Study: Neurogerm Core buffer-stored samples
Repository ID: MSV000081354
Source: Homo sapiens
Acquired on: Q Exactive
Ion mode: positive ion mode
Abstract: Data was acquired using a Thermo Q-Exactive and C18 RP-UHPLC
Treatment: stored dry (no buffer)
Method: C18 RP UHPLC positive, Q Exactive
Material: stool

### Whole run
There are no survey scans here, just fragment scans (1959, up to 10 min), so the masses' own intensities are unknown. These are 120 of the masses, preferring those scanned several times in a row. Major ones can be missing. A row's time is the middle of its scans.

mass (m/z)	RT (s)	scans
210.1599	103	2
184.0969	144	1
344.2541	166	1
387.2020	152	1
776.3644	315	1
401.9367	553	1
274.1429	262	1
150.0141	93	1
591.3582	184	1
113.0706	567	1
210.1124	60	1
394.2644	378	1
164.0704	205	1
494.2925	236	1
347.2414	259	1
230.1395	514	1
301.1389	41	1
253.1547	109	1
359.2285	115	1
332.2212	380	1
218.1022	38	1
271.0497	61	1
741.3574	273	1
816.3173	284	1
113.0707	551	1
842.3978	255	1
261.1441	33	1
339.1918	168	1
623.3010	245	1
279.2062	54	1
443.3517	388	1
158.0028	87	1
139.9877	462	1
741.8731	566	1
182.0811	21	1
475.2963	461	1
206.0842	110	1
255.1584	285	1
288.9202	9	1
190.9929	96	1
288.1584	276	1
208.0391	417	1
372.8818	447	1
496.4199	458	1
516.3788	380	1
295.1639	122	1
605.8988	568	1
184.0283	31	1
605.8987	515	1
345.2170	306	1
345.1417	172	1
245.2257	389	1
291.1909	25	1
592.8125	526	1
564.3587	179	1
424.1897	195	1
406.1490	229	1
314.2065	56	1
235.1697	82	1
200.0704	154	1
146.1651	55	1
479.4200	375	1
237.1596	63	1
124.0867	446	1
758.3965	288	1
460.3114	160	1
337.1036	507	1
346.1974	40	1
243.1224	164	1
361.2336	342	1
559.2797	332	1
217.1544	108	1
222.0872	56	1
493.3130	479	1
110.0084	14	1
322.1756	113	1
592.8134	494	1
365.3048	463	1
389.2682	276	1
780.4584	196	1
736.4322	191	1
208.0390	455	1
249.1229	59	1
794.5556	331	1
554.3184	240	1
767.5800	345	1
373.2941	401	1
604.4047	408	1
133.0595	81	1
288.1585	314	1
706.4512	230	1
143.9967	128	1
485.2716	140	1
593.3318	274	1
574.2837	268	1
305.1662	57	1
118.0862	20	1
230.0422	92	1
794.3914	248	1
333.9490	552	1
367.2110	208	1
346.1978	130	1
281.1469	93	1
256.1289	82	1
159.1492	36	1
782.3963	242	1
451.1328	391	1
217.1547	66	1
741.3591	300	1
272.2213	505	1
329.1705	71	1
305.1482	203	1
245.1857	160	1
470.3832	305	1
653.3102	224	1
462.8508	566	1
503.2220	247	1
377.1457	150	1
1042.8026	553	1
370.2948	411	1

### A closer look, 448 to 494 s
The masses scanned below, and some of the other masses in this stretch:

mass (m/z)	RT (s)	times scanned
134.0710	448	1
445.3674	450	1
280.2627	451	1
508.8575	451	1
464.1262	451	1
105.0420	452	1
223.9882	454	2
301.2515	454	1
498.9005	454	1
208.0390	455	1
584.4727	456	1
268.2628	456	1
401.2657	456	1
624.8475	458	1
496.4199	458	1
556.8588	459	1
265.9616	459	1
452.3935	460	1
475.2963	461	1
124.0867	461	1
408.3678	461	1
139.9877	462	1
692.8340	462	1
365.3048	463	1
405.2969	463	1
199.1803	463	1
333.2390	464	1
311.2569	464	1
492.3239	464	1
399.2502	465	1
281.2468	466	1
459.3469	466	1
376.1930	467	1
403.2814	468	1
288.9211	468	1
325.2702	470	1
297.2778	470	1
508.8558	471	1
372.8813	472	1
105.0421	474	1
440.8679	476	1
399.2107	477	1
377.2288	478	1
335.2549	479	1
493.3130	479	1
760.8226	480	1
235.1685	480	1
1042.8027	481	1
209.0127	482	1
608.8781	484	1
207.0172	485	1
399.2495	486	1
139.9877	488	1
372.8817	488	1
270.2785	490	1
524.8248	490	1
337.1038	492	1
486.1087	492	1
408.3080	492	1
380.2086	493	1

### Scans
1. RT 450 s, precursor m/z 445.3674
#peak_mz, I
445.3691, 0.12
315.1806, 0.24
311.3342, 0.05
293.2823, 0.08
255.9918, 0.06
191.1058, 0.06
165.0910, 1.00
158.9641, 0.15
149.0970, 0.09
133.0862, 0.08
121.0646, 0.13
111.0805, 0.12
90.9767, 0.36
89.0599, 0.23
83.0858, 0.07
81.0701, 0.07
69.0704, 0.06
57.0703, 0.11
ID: Ion formula probably C29H49O3+.

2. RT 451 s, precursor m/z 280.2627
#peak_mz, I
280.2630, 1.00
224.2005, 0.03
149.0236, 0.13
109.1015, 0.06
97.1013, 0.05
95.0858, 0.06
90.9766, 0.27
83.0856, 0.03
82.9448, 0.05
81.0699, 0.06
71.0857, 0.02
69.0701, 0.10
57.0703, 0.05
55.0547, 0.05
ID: Composition C18H34NO+; not identified further. This scan alone may not settle the call.

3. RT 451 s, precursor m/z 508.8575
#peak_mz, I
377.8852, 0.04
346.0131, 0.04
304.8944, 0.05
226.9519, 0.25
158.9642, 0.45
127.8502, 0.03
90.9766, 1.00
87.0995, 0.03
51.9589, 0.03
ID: Reads as inorganic or metal-containing ion.

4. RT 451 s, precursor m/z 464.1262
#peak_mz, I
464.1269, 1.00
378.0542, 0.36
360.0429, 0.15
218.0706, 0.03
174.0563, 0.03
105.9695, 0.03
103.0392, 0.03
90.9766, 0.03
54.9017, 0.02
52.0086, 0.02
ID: Tentatively COc1cc2c(cc1Cc1ccc(O)c(Cl)c1F)c(=O)c(C(=O)O)cn2C(CO)C(C)C or a related isomer (C23H23ClFNO6, [M+H]+). Likely class: Quinolines and derivatives.
Structure candidates for C23H23ClFNO6 [M+H]+, most likely first: COc1cc2c(cc1Cc1ccc(O)c(Cl)c1F)c(=O)c(C(=O)O)cn2C(CO)C(C)C, p=12% | COc1cc2c(cc1Cc1cc(O)cc(Cl)c1F)c(=O)c(C(=O)O)cn2C(CO)C(C)C, p=4% | COc1cc2c(cc1C(O)c1cccc(Cl)c1F)c(=O)c(C(=O)O)cn2C(CO)C(C)C, p=4% | COc1cc(Cc2cccc(Cl)c2F)c2c(c1)N(C(CO)C(C)C)C(=O)C(C(=O)O)C2=O, p=3% | something else, p=77%

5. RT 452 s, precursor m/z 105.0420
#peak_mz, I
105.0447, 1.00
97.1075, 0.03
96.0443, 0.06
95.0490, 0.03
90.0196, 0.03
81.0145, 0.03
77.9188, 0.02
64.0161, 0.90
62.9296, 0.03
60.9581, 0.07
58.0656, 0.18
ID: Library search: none. No formula scored well.

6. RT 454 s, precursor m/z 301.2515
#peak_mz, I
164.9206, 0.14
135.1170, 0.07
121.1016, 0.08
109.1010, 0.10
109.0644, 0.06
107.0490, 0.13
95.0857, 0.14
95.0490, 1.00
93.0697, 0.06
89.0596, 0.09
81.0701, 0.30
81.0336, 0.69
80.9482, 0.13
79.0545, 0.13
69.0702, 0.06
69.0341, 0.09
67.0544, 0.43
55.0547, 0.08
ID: Composition C21H33O+; not identified further.
Structure candidates, most likely first: 2-[(1E,8Z,11Z)-heptadeca-1,8,11-trienyl]furan, CCCCCC=CCC=CCCCCCC=Cc1ccco1 as [M+H]+, p=44% | 1,4-Epoxy-16-hydroxyheneicos-1,3,12,14-tetraene, CCCCCC(O)C=CC=CCCCCCCCc1ccco1 as [M+H-H2O]+, p=9% | something else, p=47%

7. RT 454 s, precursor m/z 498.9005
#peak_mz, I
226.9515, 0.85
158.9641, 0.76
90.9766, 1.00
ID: Reads as salt cluster ion.

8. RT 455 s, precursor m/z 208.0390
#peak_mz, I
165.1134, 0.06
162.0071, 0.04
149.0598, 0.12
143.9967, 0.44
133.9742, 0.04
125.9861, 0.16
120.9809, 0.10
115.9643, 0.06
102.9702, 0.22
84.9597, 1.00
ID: Probably not a sample metabolite as such: calcium adduct ion, CaC7H10N3O2+.

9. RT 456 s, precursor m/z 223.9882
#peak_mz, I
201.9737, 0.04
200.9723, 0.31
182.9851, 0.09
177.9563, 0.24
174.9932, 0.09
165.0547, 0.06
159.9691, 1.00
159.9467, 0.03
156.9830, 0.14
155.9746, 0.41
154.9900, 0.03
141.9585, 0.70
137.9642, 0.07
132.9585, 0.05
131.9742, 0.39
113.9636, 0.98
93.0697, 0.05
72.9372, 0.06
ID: Reads as inorganic or metal-containing ion.

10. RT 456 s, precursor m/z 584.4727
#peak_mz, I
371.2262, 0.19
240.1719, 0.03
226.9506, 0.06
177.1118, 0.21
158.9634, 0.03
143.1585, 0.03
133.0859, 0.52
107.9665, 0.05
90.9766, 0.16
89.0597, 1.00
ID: Tentatively CCCCCCCCCCCCCCOCCOCCOCCOCCOCCOCCOCCOCCO or a related isomer (C30H62O9, [M+NH4]+). Likely class: Organooxygen compounds.

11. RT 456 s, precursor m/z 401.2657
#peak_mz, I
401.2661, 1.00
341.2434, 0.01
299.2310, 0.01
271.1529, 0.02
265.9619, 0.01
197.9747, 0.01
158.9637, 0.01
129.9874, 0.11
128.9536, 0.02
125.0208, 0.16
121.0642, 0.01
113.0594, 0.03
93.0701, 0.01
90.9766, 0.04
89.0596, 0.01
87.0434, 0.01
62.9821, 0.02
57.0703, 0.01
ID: Ion formula probably C23H38NaO4+.

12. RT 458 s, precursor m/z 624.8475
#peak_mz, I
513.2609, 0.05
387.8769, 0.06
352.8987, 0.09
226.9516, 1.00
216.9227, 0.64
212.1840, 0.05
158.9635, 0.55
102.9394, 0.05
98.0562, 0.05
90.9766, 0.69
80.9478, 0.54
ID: Reads as inorganic or metal-containing ion.

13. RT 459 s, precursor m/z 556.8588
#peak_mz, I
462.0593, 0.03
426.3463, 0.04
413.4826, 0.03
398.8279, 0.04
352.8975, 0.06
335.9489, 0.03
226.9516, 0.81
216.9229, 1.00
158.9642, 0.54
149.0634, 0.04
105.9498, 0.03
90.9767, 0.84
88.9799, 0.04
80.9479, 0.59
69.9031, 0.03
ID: Reads as inorganic or metal-containing ion.

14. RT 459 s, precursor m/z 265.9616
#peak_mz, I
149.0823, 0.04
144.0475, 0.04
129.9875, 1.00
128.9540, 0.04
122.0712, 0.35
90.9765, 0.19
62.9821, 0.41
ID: Reads as inorganic or metal-containing ion.

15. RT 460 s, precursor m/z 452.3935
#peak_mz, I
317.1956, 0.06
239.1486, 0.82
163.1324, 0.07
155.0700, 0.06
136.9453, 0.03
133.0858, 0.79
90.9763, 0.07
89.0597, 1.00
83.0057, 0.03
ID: Tentatively CCCCCCCCCCCCCCOCCOCCOCCOCCOCCO or a related isomer (C24H50O6, [M+NH4]+). Likely class: Organooxygen compounds.

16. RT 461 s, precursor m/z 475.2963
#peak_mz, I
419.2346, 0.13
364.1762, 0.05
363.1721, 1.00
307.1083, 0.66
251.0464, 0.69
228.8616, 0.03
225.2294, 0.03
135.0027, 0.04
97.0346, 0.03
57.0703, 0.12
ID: [M+H]+ of C28H43O4P; best candidate, uncertain: bis(2,4-ditert-butylphenyl) hydrogen phosphate, CC(C)(C)c1ccc(OP(=O)(O)Oc2ccc(C(C)(C)C)cc2C(C)(C)C)c(C(C)(C)C)c1. Likely class: Organic phosphoric acids and derivatives.
Structure candidates for C28H43O4P [M+H]+, most likely first: bis(2,4-ditert-butylphenyl) hydrogen phosphate, CC(C)(C)c1ccc(OP(=O)(O)Oc2ccc(C(C)(C)C)cc2C(C)(C)C)c(C(C)(C)C)c1, p=59% | something else, p=41%

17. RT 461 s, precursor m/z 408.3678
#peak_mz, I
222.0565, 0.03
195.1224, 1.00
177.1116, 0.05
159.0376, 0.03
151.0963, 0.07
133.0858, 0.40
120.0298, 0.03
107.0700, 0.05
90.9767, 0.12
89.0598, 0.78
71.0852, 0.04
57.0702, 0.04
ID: Tentatively 2-[2-[2-(2-tetradecoxyethoxy)ethoxy]ethoxy]ethanol, CCCCCCCCCCCCCCOCCOCCOCCOCCO or a related isomer (C22H46O5, [M+NH4]+). Likely class: Organooxygen compounds.

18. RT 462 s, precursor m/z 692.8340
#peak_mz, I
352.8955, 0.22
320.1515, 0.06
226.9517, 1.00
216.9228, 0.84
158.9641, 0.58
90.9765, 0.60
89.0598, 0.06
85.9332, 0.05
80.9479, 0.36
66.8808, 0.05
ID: Reads as inorganic or metal-containing ion.

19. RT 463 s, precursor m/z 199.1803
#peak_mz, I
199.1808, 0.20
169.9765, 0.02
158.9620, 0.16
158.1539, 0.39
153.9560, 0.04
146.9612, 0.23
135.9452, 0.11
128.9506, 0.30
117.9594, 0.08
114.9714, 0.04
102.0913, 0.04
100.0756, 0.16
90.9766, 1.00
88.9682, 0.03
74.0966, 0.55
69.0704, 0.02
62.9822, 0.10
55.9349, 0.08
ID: Ion formula probably C11H23N2O+. Much of the strong signal is not assigned to this ion.

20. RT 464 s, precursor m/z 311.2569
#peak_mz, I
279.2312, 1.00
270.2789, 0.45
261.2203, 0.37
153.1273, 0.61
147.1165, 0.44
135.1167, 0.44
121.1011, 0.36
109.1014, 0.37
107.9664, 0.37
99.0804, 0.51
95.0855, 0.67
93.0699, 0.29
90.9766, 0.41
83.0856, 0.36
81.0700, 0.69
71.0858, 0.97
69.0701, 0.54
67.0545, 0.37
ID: A weak lead: FA 18:2;O methyl ester, C19H34O3, [M+H]+.

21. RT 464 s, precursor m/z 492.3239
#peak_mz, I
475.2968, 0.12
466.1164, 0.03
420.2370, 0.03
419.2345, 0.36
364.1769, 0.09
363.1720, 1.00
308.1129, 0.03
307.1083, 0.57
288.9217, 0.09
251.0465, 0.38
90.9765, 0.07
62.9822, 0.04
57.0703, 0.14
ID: Comes out with scan 16, and the two masses fit one molecule, C28H43O4P, as [M+H]+ there and [M+NH4]+ here. [M+NH4]+ of C28H43O4P; best candidate, uncertain: bis(2,4-ditert-butylphenyl) hydrogen phosphate, CC(C)(C)c1ccc(OP(=O)(O)Oc2ccc(C(C)(C)C)cc2C(C)(C)C)c(C(C)(C)C)c1. Likely class: Organic phosphoric acids and derivatives.
Structure candidates for C28H43O4P [M+NH4]+, most likely first: bis(2,4-ditert-butylphenyl) hydrogen phosphate, CC(C)(C)c1ccc(OP(=O)(O)Oc2ccc(C(C)(C)C)cc2C(C)(C)C)c(C(C)(C)C)c1, p=64% | bis(2,6-ditert-butylphenyl) hydrogen phosphate, CC(C)(C)c1cccc(C(C)(C)C)c1OP(=O)(O)Oc1c(C(C)(C)C)cccc1C(C)(C)C, p=4% | bis(3,5-ditert-butylphenyl) hydrogen phosphate, CC(C)(C)c1cc(OP(=O)(O)Oc2cc(C(C)(C)C)cc(C(C)(C)C)c2)cc(C(C)(C)C)c1, p=3% | something else, p=29%

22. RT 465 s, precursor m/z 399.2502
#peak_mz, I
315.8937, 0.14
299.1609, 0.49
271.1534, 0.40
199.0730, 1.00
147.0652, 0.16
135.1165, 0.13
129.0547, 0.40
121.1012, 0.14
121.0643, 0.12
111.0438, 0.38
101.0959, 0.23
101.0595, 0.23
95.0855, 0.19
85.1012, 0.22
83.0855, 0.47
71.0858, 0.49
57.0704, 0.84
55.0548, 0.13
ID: Likely Tri(butoxyethyl)phosphate, CCCCOCCOP(=O)(OCCOCCCC)OCCOCCCC or a close isomer (C18H39O7P, [M+H]+). This scan alone may not settle the call.

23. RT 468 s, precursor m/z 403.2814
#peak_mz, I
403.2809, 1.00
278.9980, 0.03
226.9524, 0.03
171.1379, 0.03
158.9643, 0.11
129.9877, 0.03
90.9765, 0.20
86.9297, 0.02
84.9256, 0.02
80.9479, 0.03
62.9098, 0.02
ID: Composition C23H40NaO4+; not identified further. This ion alone may not settle the call.

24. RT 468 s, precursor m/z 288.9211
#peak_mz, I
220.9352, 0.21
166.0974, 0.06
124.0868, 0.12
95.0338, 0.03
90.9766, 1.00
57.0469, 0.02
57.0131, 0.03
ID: Reads as inorganic or metal-containing ion.

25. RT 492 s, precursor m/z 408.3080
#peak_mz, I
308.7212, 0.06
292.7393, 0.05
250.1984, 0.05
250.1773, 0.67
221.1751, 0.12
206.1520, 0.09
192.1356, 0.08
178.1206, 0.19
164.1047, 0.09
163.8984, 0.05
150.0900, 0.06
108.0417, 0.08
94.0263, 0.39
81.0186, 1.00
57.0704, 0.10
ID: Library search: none. Tentative formulas, best first: C22H43NNaO4+ 0.08. Low-mass fragments fit 57.0704 C4H9+.

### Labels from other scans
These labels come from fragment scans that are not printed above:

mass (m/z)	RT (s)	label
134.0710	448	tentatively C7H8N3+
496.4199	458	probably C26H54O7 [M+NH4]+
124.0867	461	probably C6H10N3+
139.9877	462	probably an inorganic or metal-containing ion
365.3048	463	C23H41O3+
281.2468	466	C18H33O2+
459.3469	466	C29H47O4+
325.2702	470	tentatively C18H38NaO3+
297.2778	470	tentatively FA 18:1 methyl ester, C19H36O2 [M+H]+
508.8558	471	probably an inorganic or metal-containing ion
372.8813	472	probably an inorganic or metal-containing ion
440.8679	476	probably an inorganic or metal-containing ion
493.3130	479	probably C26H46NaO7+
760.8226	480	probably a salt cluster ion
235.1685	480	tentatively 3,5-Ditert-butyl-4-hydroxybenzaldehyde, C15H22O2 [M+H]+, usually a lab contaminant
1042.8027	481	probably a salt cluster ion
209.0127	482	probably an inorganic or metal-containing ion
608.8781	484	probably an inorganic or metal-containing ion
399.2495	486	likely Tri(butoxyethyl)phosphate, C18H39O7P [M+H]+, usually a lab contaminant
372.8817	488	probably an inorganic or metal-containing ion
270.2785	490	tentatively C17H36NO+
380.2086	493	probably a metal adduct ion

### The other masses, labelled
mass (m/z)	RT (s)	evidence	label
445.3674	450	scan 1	tentatively C29H49O3+
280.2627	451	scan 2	probably C18H34NO+
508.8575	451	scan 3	probably an inorganic or metal-containing ion
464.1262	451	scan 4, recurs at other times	tentatively COc1cc2c(cc1Cc1ccc(O)c(Cl)c1F)c(=O)c(C(=O)O)cn2C(CO)C(C)C or an isomer, C23H23ClFNO6 [M+H]+ (perhaps background, or a peak's tail)
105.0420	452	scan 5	unknown
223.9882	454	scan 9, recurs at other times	probably an inorganic or metal-containing ion (perhaps background, or a peak's tail)
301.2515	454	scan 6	C21H33O+
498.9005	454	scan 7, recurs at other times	probably a salt cluster ion (perhaps background, or a peak's tail)
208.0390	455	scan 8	probably a calcium adduct ion
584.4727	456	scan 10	tentatively CCCCCCCCCCCCCCOCCOCCOCCOCCOCCOCCOCCOCCO or an isomer, C30H62O9 [M+NH4]+, usually a lab contaminant
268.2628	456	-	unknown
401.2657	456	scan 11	tentatively C23H38NaO4+
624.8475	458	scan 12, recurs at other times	probably an inorganic or metal-containing ion (perhaps background, or a peak's tail)
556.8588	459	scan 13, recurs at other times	probably an inorganic or metal-containing ion (perhaps background, or a peak's tail)
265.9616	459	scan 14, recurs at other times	probably an inorganic or metal-containing ion (perhaps background, or a peak's tail)
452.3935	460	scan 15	tentatively CCCCCCCCCCCCCCOCCOCCOCCOCCOCCO or an isomer, C24H50O6 [M+NH4]+, usually a lab contaminant
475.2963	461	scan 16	tentatively bis(2,4-ditert-butylphenyl) hydrogen phosphate, C28H43O4P [M+H]+, usually a lab contaminant
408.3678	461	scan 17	tentatively 2-[2-[2-(2-tetradecoxyethoxy)ethoxy]ethoxy]ethanol or an isomer, C22H46O5 [M+NH4]+, usually a lab contaminant
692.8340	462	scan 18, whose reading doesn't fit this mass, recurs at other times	unknown (perhaps background, or a peak's tail)
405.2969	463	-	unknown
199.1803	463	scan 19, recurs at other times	tentatively C11H23N2O+ (the spectrum may be mixed) (perhaps background, or a peak's tail)
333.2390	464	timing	probably [M+Na]+ of the molecule that gives 311.2569 (tentatively FA 18:2;O methyl ester)
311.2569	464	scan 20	tentatively FA 18:2;O methyl ester, C19H34O3 [M+H]+
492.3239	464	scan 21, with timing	probably [M+NH4]+ of the molecule that gives 475.2963 (C28H43O4P), usually a lab contaminant
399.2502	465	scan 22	likely Tri(butoxyethyl)phosphate or an isomer, C18H39O7P [M+H]+, usually a lab contaminant
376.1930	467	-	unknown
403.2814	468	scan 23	probably C23H40NaO4+
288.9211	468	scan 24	probably an inorganic or metal-containing ion
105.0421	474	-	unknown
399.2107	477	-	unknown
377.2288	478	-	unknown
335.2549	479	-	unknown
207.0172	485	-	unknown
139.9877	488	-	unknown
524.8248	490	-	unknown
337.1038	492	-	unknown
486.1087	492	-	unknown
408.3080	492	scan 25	unknown

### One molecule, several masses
- At 461 s, 2 masses probably come from one molecule, tentatively bis(2,4-ditert-butylphenyl) hydrogen phosphate (C28H43O4P), usually a lab contaminant: 475.2963 [M+H]+ and 492.3239 [M+NH4]+.
- At 464 s, 2 masses probably come from one molecule, tentatively FA 18:2;O methyl ester (C19H34O3): 311.2569 [M+H]+ and 333.2390 [M+Na]+.